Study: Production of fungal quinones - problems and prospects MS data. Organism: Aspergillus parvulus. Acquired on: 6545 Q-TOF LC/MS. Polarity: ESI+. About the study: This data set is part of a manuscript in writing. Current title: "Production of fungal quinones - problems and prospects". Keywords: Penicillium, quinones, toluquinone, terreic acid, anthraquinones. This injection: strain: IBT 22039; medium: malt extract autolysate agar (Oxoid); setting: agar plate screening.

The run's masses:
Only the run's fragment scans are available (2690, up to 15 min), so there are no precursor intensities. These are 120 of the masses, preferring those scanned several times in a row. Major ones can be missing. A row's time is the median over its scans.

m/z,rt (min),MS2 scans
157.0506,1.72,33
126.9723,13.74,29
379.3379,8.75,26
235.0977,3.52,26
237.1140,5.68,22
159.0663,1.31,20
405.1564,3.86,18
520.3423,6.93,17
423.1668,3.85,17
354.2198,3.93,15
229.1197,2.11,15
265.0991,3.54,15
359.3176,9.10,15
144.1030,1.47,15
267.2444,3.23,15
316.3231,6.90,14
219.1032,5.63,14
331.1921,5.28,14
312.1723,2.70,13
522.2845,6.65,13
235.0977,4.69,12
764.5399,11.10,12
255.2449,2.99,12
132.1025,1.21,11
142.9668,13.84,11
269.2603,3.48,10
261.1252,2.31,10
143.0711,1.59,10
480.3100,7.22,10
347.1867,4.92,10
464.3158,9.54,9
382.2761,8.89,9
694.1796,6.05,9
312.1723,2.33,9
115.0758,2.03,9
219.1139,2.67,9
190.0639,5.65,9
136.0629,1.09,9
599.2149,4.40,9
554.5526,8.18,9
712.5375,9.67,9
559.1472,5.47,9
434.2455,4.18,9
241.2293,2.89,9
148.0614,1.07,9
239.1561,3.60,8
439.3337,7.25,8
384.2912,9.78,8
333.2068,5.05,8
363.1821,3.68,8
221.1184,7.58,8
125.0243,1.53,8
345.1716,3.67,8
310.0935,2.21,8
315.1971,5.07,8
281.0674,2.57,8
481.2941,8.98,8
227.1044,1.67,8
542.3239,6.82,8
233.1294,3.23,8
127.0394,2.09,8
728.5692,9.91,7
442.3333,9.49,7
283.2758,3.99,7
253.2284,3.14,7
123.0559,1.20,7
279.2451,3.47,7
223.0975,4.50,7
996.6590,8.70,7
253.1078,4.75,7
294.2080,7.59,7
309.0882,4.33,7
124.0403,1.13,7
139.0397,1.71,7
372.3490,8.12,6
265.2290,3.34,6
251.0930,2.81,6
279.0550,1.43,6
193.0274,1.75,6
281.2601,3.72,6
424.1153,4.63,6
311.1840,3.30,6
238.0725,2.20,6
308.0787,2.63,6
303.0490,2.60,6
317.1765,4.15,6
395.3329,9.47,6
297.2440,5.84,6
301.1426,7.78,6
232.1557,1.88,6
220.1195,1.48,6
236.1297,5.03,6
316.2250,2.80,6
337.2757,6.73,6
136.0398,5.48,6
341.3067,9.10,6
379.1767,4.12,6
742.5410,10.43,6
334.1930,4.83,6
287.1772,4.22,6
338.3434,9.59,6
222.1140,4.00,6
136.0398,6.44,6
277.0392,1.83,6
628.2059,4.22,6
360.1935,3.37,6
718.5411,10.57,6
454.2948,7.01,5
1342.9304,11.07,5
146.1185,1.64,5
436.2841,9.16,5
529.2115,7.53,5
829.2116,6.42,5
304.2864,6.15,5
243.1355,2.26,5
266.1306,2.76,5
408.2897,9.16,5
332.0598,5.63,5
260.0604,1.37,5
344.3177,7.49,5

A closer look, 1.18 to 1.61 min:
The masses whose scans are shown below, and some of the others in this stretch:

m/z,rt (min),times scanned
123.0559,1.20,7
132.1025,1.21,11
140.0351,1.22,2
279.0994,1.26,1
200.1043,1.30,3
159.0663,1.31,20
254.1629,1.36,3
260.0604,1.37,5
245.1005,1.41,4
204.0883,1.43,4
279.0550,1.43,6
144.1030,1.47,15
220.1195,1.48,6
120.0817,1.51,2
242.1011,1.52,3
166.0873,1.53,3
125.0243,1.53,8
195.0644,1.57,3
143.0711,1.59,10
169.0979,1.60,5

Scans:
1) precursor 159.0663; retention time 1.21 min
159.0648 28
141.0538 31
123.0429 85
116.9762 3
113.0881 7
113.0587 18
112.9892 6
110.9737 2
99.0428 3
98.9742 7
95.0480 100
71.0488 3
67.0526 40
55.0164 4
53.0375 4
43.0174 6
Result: C7H11O4+; most likely C7H10O4 as [M+H]+. No structure assigned.
Peak assignments:
- 159.0648 precursor
- 141.0538 C7H9O3+ loss of H2O
- 123.0429 C7H7O2+ loss of 2 H2O
- 113.0587 C6H9O2+ loss of CH2O2
- 95.0480 C6H7O+ loss of CH2O2 + H2O
- 55.0164 C3H3O+ loss of C4H8O3
- 43.0174 C2H3O+ loss of C5H8O3

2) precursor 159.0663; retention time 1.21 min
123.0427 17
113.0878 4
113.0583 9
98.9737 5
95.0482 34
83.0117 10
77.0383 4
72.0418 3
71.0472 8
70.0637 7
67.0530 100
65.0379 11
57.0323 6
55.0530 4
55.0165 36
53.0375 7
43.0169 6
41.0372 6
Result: C7H11O4+; most likely C7H10O4 as [M+H]+. No structure assigned.
Peak assignments:
- 123.0427 C7H7O2+ loss of 2 H2O
- 113.0583 C6H9O2+ loss of CH2O2
- 95.0482 C6H7O+ loss of CH2O2 + H2O
- 83.0117 C4H3O2+ loss of C3H8O2
- 77.0383 C6H5+
- 67.0530 C5H7+ loss of C2H4O4
- 65.0379 C5H5+ loss of C2H6O4
- 57.0323 C3H5O+ loss of C4H6O3
- 55.0165 C3H3O+ loss of C4H8O3
- 53.0375 C4H5+ loss of C3H6O4
- 43.0169 C2H3O+ loss of C5H8O3

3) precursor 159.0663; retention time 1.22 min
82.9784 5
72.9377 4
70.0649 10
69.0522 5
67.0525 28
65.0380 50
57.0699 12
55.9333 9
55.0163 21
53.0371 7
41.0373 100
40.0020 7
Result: C7H11O4+; most likely C7H10O4 as [M+H]+. No structure assigned. This scan alone may not settle the call.
Peak assignments:
- 65.0380 C5H5+ loss of C2H6O4
- 57.0699 C4H9+ loss of C3H2O4
- 41.0373 C3H5+ loss of C4H6O4

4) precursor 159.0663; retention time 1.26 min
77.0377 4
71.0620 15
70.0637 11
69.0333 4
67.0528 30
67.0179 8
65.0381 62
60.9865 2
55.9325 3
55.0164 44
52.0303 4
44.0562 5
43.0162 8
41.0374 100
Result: Small ions: 70.0637 C4H8N+, 67.0179 C4H3O+, 65.0381 C5H5+, 41.0374 C3H5+.

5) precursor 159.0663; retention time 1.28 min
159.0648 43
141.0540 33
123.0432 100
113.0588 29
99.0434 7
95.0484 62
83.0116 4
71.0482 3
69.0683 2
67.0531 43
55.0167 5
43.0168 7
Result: The ion is C7H11O4+.
Peak assignments:
- 159.0648 precursor
- 141.0540 C7H9O3+ loss of H2O
- 123.0432 C7H7O2+ loss of 2 H2O
- 113.0588 C6H9O2+ loss of CH2O2
- 99.0434 C5H7O2+ loss of C2H4O2
- 95.0484 C6H7O+ loss of CH2O2 + H2O
- 83.0116 C4H3O2+ loss of C3H8O2
- 67.0531 C5H7+ loss of C2H4O4
- 55.0167 C3H3O+ loss of C4H8O3
- 43.0168 C2H3O+ loss of C5H8O3

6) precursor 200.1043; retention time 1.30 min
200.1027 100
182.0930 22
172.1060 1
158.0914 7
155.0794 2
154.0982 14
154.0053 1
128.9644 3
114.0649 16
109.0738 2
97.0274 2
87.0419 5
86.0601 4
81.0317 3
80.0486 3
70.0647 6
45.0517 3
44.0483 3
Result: C8H14N3O3+; most likely C8H13N3O3 as [M+H]+. No structure assigned.
Peak assignments:
- 200.1027 precursor
- 172.1060 C7H14N3O2+ loss of CO
- 158.0914 C6H12N3O2+ loss of C2H2O
- 114.0649 C4H8N3O+ loss of C4H6O2
- 97.0274 C5H5O2+ loss of C3H9N3O
- 86.0601 C4H8NO+ loss of C4H6N2O2
- 81.0317 C3H3N3+•
- 80.0486 C5H6N+ loss of C3H8N2O3
- 70.0647 C4H8N+ loss of C4H6N2O3
- 44.0483 C2H6N+ loss of C6H8N2O3
Structure candidates for C8H13N3O3 [M+H]+, most likely first:
- 0.19 4-(2-imino-3-methyl-5-oxoimidazolidin-1-yl)butanoic acid, CN1CC(=O)N(CCCC(=O)O)C1=N
- 0.03 CN1CC(=O)NC1=NCCCC(=O)O (in silico)
- 0.78 not listed

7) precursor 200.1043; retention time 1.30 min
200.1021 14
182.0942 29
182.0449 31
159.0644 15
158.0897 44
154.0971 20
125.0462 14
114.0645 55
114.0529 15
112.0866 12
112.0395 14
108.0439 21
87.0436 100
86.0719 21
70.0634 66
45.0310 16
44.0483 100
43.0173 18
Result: C8H14N3O3+; most likely C8H13N3O3 as [M+H]+. No structure assigned.
Peak assignments:
- 200.1021 precursor
- 154.0971 C7H12N3O+ loss of CH2O2
- 125.0462 C6H7NO2+•
- 114.0645 C4H8N3O+ loss of C4H6O2
- 112.0866 C5H10N3+ loss of C3H4O3
- 112.0395 C5H6NO2+ loss of C3H8N2O
- 108.0439 C6H6NO+ loss of C2H8N2O2
- 87.0436 C4H7O2+ loss of C4H7N3O
- 44.0483 C2H6N+ loss of C6H8N2O3
- 43.0173 C2H3O+ loss of C6H11N3O2

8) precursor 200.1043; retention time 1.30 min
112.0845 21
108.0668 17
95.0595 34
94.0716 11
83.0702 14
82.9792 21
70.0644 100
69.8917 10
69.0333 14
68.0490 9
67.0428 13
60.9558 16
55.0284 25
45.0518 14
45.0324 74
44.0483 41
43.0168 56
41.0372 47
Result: Best ion formula, uncertain: C8H14N3O3+.
Peak assignments:
- 108.0668 C6H8N2+•
- 95.0595 C5H7N2+ loss of C3H7NO3
- 70.0644 C4H8N+ loss of C4H6N2O3
- 69.0333 C4H5O+ loss of C4H9N3O2
- 68.0490 C4H6N+ loss of C4H8N2O3
- 55.0284 C2H3N2+ loss of C6H11NO3
- 45.0324 C2H5O+ loss of C6H9N3O2
- 44.0483 C2H6N+ loss of C6H8N2O3
- 43.0168 C2H3O+ loss of C6H11N3O2
- 41.0372 C3H5+ loss of C5H9N3O3

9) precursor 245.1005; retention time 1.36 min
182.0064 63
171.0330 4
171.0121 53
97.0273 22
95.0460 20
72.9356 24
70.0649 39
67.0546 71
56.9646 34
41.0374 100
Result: Small ions: 70.0649 C4H8N+, 67.0546 C5H7+, 41.0374 C3H5+. Often a marker: 70.0649 (proline immonium); isomers are possible.

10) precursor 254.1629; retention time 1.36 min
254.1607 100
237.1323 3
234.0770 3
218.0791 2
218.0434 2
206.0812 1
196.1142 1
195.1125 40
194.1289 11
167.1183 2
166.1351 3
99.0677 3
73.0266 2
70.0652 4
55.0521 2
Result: Tentatively Verpacamide A, NC(N)=NCCCC1NC(=O)C2CCCN2C1=O or a related isomer (C11H19N5O2, [M+H]+). Class: Carboxylic acids and derivatives. This scan alone may not settle the call.
Peak assignments:
- 254.1607 precursor
- 237.1323 C11H17N4O2+ loss of NH3
- 195.1125 C10H15N2O2+ loss of CH5N3
- 70.0652 C4H8N+ loss of C7H12N4O2

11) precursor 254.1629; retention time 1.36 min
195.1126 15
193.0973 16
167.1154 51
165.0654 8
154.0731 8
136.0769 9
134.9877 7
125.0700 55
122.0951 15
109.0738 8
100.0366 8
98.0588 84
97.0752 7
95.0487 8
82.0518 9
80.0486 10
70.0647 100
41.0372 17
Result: Tentatively Verpacamide A, NC(N)=NCCCC1NC(=O)C2CCCN2C1=O or a related isomer (C11H19N5O2, [M+H]+).
Peak assignments:
- 195.1126 C10H15N2O2+ loss of CH5N3
- 167.1154 C7H13N5+•
- 165.0654 C8H9N2O2+ loss of C3H11N3
- 125.0700 C6H9N2O+ loss of C5H11N3O
- 122.0951 C8H12N+ loss of C3H8N4O2
- 98.0588 C5H8NO+ loss of C6H12N4O
- 97.0752 C5H9N2+ loss of C6H11N3O2
- 95.0487 C6H7O+ loss of C5H13N5O
- 80.0486 C5H6N+ loss of C6H14N4O2
- 70.0647 C4H8N+ loss of C7H12N4O2

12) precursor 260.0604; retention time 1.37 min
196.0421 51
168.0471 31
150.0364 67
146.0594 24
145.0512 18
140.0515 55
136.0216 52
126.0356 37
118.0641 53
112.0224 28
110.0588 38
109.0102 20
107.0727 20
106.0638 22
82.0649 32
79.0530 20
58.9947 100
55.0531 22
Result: C10H14NO5S+; most likely C10H13NO5S as [M+H]+. No structure assigned.
Peak assignments:
- 196.0421 C9H10NO2S+ loss of CH2O2 + H2O
- 168.0471 C8H10NOS+ loss of C2H4O4
- 150.0364 C8H8NS+ loss of C2H6O5
- 146.0594 C9H8NO+
- 145.0512 C9H7NO+•
- 140.0515 C7H10NS+ loss of C3H4O5
- 136.0216 C7H6NS+ loss of C3H8O5
- 126.0356 C6H8NS+ loss of C4H6O5
- 118.0641 C8H8N+ loss of C2H6O5S
- 112.0224 CH6NO5+ loss of C9H8S
- 110.0588 C6H8NO+ loss of C4H6O4S
- 109.0102 C6H5S+ loss of C4H9NO5
- 107.0727 C7H9N+•
- 106.0638 C7H8N+ loss of C3H6O5S
- 82.0649 C5H8N+ loss of C5H6O5S
- 79.0530 C6H7+ loss of C4H7NO5S
- 58.9947 C2H3S+
- 55.0531 C4H7+

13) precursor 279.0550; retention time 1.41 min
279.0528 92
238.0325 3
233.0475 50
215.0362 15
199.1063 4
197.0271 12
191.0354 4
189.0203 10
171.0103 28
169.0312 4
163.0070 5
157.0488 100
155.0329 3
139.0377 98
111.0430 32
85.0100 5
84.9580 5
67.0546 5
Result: C10H15O7S+; most likely C10H14O7S as [M+H]+. No structure assigned.
Peak assignments:
- 279.0528 precursor
- 233.0475 C9H13O5S+ loss of CH2O2
- 215.0362 C9H11O4S+ loss of CH2O2 + H2O
- 189.0203 C7H9O4S+ loss of C3H6O3
- 171.0103 C7H7O3S+ loss of C3H8O4
- 157.0488 C7H9O4+ loss of C3H6O3S
- 139.0377 C7H7O3+ loss of C3H8O4S
- 111.0430 C6H7O2+ loss of C4H8O5S
- 85.0100 C4H5S+ loss of C6H10O7
- 67.0546 C5H7+
Structure candidates for C10H14O7S [M+H]+, most likely first:
- 0.09 O=C(O)C(O)CSCC1=CC(O)C(O)C(O)C1=O (in silico)
- 0.04 O=C(O)C(O)CSCC1C(=O)C(O)CC1C(=O)O (in silico)
- 0.87 not listed

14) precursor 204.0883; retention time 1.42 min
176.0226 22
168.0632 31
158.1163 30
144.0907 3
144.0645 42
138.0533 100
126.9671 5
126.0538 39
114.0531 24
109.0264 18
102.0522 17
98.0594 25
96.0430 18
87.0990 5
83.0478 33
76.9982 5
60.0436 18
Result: The ion is C8H14NO5+.
Peak assignments:
- 144.0645 C6H10NO3+ loss of C2H4O2
- 138.0533 C7H8NO2+
- 126.0538 C6H8NO2+ loss of C2H6O3
- 98.0594 C5H8NO+ loss of C3H6O4
- 96.0430 C5H6NO+ loss of C3H8O4
- 83.0478 C5H7O+ loss of C3H7NO4
- 60.0436 C2H6NO+ loss of C6H8O4

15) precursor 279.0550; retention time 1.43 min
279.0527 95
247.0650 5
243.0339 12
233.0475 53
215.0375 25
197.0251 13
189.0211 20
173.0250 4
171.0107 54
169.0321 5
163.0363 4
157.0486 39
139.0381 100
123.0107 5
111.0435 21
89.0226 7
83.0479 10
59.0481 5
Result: C10H15O7S+; most likely C10H14O7S as [M+H]+. No structure assigned.
Peak assignments:
- 279.0527 precursor
- 233.0475 C9H13O5S+ loss of CH2O2
- 197.0251 C9H9O3S+
- 189.0211 C7H9O4S+ loss of C3H6O3
- 171.0107 C7H7O3S+ loss of C3H8O4
- 169.0321 C4H9O7+ loss of C6H6S
- 157.0486 C7H9O4+ loss of C3H6O3S
- 139.0381 C7H7O3+ loss of C3H8O4S
- 123.0107 C3H7O3S+ loss of C7H8O4
- 111.0435 C6H7O2+ loss of C4H8O5S
- 89.0226 C3H5O3+ loss of C7H10O4S
- 83.0479 C5H7O+ loss of C5H8O6S
- 59.0481 C3H7O+
Structure candidates for C10H14O7S [M+H]+, most likely first:
- 0.09 O=C(O)C(O)CSCC1=CC(O)C(O)C(O)C1=O (in silico)
- 0.04 O=C(O)C(O)CSCC1C(=O)C(O)CC1C(=O)O (in silico)
- 0.87 not listed

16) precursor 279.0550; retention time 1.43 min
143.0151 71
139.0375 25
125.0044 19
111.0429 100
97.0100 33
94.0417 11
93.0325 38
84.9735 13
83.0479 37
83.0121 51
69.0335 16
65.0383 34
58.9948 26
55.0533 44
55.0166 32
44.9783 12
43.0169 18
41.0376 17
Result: C10H15O7S+; most likely C10H14O7S as [M+H]+. No structure assigned.
Peak assignments:
- 143.0151 C6H7O2S+ loss of C4H8O5
- 139.0375 C7H7O3+ loss of C3H8O4S
- 125.0044 C6H5OS+ loss of C4H10O6
- 111.0429 C6H7O2+ loss of C4H8O5S
- 97.0100 C5H5S+ loss of C5H10O7
- 94.0417 C6H6O+•
- 93.0325 C6H5O+ loss of C4H10O6S
- 84.9735 C3HOS+ loss of C7H14O6
- 83.0479 C5H7O+ loss of C5H8O6S
- 83.0121 C4H3O2+ loss of C6H12O5S
- 69.0335 C4H5O+
- 65.0383 C5H5+
- 58.9948 C2H3S+
- 55.0533 C4H7+
- 55.0166 C3H3O+
- 44.9783 CHS+
- 43.0169 C2H3O+
- 41.0376 C3H5+
Structure candidates for C10H14O7S [M+H]+, most likely first:
- 0.17 O=C(O)C(O)CSCC1=CC(O)C(O)C(O)C1=O (in silico)
- 0.03 5-(acetyloxymethoxycarbonylsulfanyl)-4-oxohexanoic acid, CC(=O)OCOC(=O)SC(C)C(=O)CCC(=O)O
- 0.80 not listed

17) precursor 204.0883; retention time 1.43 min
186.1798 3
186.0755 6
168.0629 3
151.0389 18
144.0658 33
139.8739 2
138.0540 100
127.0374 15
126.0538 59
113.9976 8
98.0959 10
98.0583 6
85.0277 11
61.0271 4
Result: [M+H-H2O]+ of C8H15NO6; probably N-acetylglucosamine, CC(=O)NC1C(O)OC(CO)C(O)C1O or a near isomer.
Peak assignments:
- 186.0755 C8H12NO4+ loss of H2O
- 151.0389 C8H7O3+ loss of 2 H2O + NH3
- 138.0540 C7H8NO2+
- 127.0374 C6H7O3+ loss of C2H7NO2
- 126.0538 C6H8NO2+ loss of C2H6O3
- 98.0959 C6H12N+ loss of C2H2O5
- 85.0277 C4H5O2+ loss of C4H9NO3
Structure candidates for C8H15NO6 [M+H-H2O]+, most likely first:
- 0.43 N-acetylglucosamine, CC(=O)NC1C(O)OC(CO)C(O)C1O
- 0.05 N-Acetyl-D-Mannosamine, CC(=O)NC(C=O)C(O)C(O)C(O)CO
- 0.52 not listed

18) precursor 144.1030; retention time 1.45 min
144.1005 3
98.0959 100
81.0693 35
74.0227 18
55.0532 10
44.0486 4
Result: The ion is C7H14NO2+. Class: Carboxylic acids and derivatives.
Peak assignments:
- 144.1005 precursor
- 98.0959 C6H12N+ loss of CH2O2
- 81.0693 C6H9+ loss of CH5NO2
- 74.0227 C2H4NO2+ loss of C5H10
- 55.0532 C4H7+ loss of C3H7NO2
- 44.0486 C2H6N+ loss of C5H8O2

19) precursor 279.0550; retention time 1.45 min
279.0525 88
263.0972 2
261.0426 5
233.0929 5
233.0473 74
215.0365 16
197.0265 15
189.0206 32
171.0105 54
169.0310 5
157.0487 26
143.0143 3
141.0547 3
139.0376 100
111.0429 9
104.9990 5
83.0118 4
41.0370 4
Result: C10H15O7S+; most likely C10H14O7S as [M+H]+. No structure assigned.
Peak assignments:
- 279.0525 precursor
- 261.0426 C10H13O6S+ loss of H2O
- 233.0473 C9H13O5S+ loss of CH2O2
- 215.0365 C9H11O4S+ loss of CH2O2 + H2O
- 197.0265 C9H9O3S+
- 189.0206 C7H9O4S+ loss of C3H6O3
- 171.0105 C7H7O3S+ loss of C3H8O4
- 169.0310 C8H9O2S+ loss of C2H6O5
- 157.0487 C7H9O4+ loss of C3H6O3S
- 139.0376 C7H7O3+ loss of C3H8O4S
- 111.0429 C6H7O2+ loss of C4H8O5S
- 104.9990 C3H5O2S+ loss of C7H10O5
Structure candidates for C10H14O7S [M+H]+, most likely first:
- 0.09 O=C(O)C(O)CSCC1=CC(O)C(O)C(O)C1=O (in silico)
- 0.04 O=C(O)C(O)CSCC1C(=O)C(O)CC1C(=O)O (in silico)
- 0.87 not listed

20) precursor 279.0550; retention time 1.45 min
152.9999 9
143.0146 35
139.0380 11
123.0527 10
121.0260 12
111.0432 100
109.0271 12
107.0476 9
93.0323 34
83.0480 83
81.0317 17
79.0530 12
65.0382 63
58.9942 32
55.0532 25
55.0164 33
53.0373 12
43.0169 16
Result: C10H15O7S+; most likely C10H14O7S as [M+H]+. No structure assigned.
Peak assignments:
- 152.9999 C7H5O2S+
- 143.0146 C6H7O2S+ loss of C4H8O5
- 139.0380 C7H7O3+ loss of C3H8O4S
- 111.0432 C6H7O2+ loss of C4H8O5S
- 109.0271 C6H5O2+ loss of C4H10O5S
- 107.0476 C7H7O+ loss of C3H8O6S
- 93.0323 C6H5O+ loss of C4H10O6S
- 83.0480 C5H7O+ loss of C5H8O6S
- 79.0530 C6H7+
- 65.0382 C5H5+
- 58.9942 C2H3S+
- 55.0532 C4H7+
- 53.0373 C4H5+
- 43.0169 C2H3O+
Structure candidates for C10H14O7S [M+H]+, most likely first:
- 0.17 O=C(O)C(O)CSCC1=CC(O)C(O)C(O)C1=O (in silico)
- 0.03 5-(acetyloxymethoxycarbonylsulfanyl)-4-oxohexanoic acid, CC(=O)OCOC(=O)SC(C)C(=O)CCC(=O)O
- 0.80 not listed

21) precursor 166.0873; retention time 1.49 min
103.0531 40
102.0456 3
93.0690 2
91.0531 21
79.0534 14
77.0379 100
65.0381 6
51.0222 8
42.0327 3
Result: [M+H]+, C9H11NO2, NC(Cc1ccccc1)C(=O)O, Phenylalanine [level 2]. Belongs to Organic acids and derivatives / Carboxylic acids and derivatives.
Peak assignments:
- 103.0531 C8H7+ loss of CH5NO2
- 93.0690 C7H9+ (piece *Cc1ccccc1)
- 91.0531 C7H7+ benzyl/tropylium
- 79.0534 C6H7+ (piece *c1ccccc1)
- 77.0379 C6H5+ phenyl
- 65.0381 C5H5+ loss of C4H7NO2
- 51.0222 C4H3+ loss of C5H9NO2
- 42.0327 C2H4N+ loss of C7H8O2

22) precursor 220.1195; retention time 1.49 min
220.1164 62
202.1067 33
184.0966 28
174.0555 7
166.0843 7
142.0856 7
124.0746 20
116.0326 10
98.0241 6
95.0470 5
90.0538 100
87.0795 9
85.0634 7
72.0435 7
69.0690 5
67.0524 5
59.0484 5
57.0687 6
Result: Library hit: pantothenic acid; C9H17NO5; [M+H]+; C(=O)(NCCC(=O)O)C(O)C(C)(C)CO. Compound class: Organic oxygen compounds > Organooxygen compounds.
Peak assignments:
- 220.1164 precursor
- 202.1067 C9H16NO4+ loss of H2O
- 184.0966 C9H14NO3+ loss of 2 H2O
- 166.0843 C9H12NO2+ loss of 3 H2O
- 142.0856 C7H12NO2+ loss of C2H6O3
- 124.0746 C7H10NO+
- 116.0326 C4H6NO3+ (piece *C(=O)NCCC(=O)O)
- 98.0241 C4H4NO2+
- 90.0538 C3H8NO2+ loss of C6H10O3
- 87.0795 C5H11O+ loss of C4H7NO4
- 85.0634 C5H9O+ loss of C4H9NO4
- 72.0435 C3H6NO+ loss of C6H12O4
- 69.0690 C5H9+ loss of C4H9NO5
- 59.0484 C3H7O+ loss of C6H11NO4
- 57.0687 C4H9+ loss of C5H9NO5

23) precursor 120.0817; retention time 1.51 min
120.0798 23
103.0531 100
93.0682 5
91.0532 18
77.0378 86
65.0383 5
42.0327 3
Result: The ion is C8H10N+.
Peak assignments:
- 120.0798 precursor
- 103.0531 C8H7+ loss of NH3
- 93.0682 C7H9+ loss of HCN
- 91.0532 C7H7+ loss of CH3N
- 77.0378 C6H5+ loss of C2H5N
- 65.0383 C5H5+ loss of C3H5N

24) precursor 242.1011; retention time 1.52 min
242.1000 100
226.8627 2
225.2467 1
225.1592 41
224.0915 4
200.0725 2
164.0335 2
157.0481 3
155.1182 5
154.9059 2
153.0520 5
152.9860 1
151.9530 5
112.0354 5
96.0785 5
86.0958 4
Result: Appears at about the same time as scan 22, and together they fit one molecule, C9H17NO5, as [M+H]+ there and [M+Na]+ here. That would make the ion C9H17NNaO5+.

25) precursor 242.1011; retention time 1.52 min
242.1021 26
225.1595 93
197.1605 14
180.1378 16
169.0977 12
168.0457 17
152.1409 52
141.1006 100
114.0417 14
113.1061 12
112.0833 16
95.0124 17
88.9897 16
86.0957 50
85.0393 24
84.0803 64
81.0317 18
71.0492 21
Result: Elutes with scan 22, and the two masses fit one molecule, C9H17NO5, as [M+H]+ there and [M+Na]+ here. So this ion is probably C9H17NNaO5+.

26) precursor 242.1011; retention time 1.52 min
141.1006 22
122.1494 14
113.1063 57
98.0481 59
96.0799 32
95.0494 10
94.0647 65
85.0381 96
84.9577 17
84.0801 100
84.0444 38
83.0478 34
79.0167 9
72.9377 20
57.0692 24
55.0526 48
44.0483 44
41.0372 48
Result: Appears at about the same time as scan 22, and the two masses fit one molecule, C9H17NO5, as [M+H]+ there and [M+Na]+ here. So this ion is probably C9H17NNaO5+.

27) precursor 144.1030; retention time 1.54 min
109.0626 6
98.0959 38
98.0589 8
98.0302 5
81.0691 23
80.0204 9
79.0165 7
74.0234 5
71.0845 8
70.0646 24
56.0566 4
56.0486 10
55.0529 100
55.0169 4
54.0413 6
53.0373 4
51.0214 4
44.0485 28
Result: The ion is C7H14NO2+.
Peak assignments:
- 98.0959 C6H12N+ loss of CH2O2
- 98.0589 C5H8NO+ loss of C2H6O
- 81.0691 C6H9+ loss of CH5NO2
- 79.0165 C5H3O+
- 74.0234 C2H4NO2+ loss of C5H10
- 71.0845 C5H11+ loss of C2H3NO2
- 70.0646 C4H8N+ loss of C3H6O2
- 56.0486 C3H6N+ loss of C4H8O2
- 55.0529 C4H7+ loss of C3H7NO2
- 55.0169 C3H3O+ loss of C4H11NO
- 53.0373 C4H5+ loss of C3H9NO2
- 44.0485 C2H6N+ loss of C5H8O2

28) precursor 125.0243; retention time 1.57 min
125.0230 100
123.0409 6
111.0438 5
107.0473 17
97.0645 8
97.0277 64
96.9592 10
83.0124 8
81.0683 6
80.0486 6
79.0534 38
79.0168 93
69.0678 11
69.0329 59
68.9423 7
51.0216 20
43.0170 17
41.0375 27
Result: C6H5O3+; most likely C6H4O3 as [M+H]+. No structure assigned.
Peak assignments:
- 125.0230 precursor
- 97.0277 C5H5O2+ loss of CO
- 83.0124 C4H3O2+ loss of C2H2O
- 79.0168 C5H3O+ loss of CH2O2
- 69.0329 C4H5O+ loss of C2O2
- 51.0216 C4H3+ loss of C2H2O3
- 43.0170 C2H3O+ loss of C4H2O2
- 41.0375 C3H5+ loss of C3O3
Structure candidates for C6H4O3 [M+H]+, most likely first:
- 0.12 2,5-Furandicarboxaldehyde, O=Cc1ccc(C=O)o1
- 0.04 6-oxopyran-3-carbaldehyde, O=Cc1ccc(=O)oc1
- 0.04 2-(5-oxofuran-2-ylidene)acetaldehyde, O=CC=C1C=CC(=O)O1
- 0.03 7,8-dioxabicyclo[4.2.0]octa-1,3,5-trien-2-ol, Oc1cccc2ooc12
- 0.77 not listed

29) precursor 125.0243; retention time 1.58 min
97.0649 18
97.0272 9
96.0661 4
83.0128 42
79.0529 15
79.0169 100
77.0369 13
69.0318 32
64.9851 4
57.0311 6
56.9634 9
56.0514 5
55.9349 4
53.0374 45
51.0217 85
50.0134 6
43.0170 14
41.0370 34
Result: C6H5O3+; most likely C6H4O3 as [M+H]+. No structure assigned. This scan alone may not settle the call.
Peak assignments:
- 97.0272 C5H5O2+ loss of CO
- 83.0128 C4H3O2+ loss of C2H2O
- 79.0169 C5H3O+ loss of CH2O2
- 53.0374 C4H5+ loss of C2O3
- 51.0217 C4H3+ loss of C2H2O3
- 43.0170 C2H3O+ loss of C4H2O2
Structure candidates for C6H4O3 [M+H]+, most likely first:
- 0.11 2,5-Furandicarboxaldehyde, O=Cc1ccc(C=O)o1
- 0.03 6-oxopyran-3-carbaldehyde, O=Cc1ccc(=O)oc1
- 0.03 2-(5-oxofuran-2-ylidene)acetaldehyde, O=CC=C1C=CC(=O)O1
- 0.03 7,8-dioxabicyclo[4.2.0]octa-1,3,5-trien-2-ol, Oc1cccc2ooc12
- 0.80 not listed

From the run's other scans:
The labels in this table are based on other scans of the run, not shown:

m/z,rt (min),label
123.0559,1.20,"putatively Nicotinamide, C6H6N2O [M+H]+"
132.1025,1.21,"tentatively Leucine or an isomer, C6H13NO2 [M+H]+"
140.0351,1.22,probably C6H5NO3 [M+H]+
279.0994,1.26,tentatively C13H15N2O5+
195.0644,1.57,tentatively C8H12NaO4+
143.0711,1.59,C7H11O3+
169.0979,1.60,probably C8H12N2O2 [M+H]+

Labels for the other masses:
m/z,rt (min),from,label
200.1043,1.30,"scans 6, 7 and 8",probably C8H13N3O3 [M+H]+
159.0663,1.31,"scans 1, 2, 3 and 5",probably C7H10O4 [M+H]+
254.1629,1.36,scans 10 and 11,"tentatively Verpacamide A or an isomer, C11H19N5O2 [M+H]+"
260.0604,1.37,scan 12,probably C10H13NO5S [M+H]+
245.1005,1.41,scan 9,unknown
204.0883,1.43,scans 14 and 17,"likely N-acetylglucosamine or an isomer, C8H15NO6 [M+H-H2O]+"
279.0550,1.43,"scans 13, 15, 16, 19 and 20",probably C10H14O7S [M+H]+
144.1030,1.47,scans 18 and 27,C7H14NO2+
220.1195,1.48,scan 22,"putatively pantothenic acid, C9H17NO5 [M+H]+"
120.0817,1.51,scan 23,C8H10N+
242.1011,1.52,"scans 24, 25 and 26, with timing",probably [M+Na]+ of the molecule that gives 220.1195 (putatively pantothenic acid)
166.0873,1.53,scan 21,"putatively Phenylalanine, C9H11NO2 [M+H]+"
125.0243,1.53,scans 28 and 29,probably C6H4O3 [M+H]+

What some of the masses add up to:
- At 1.48 min, 2 masses probably come from one molecule, putatively pantothenic acid (C9H17NO5): 220.1195 [M+H]+ and 242.1011 [M+Na]+.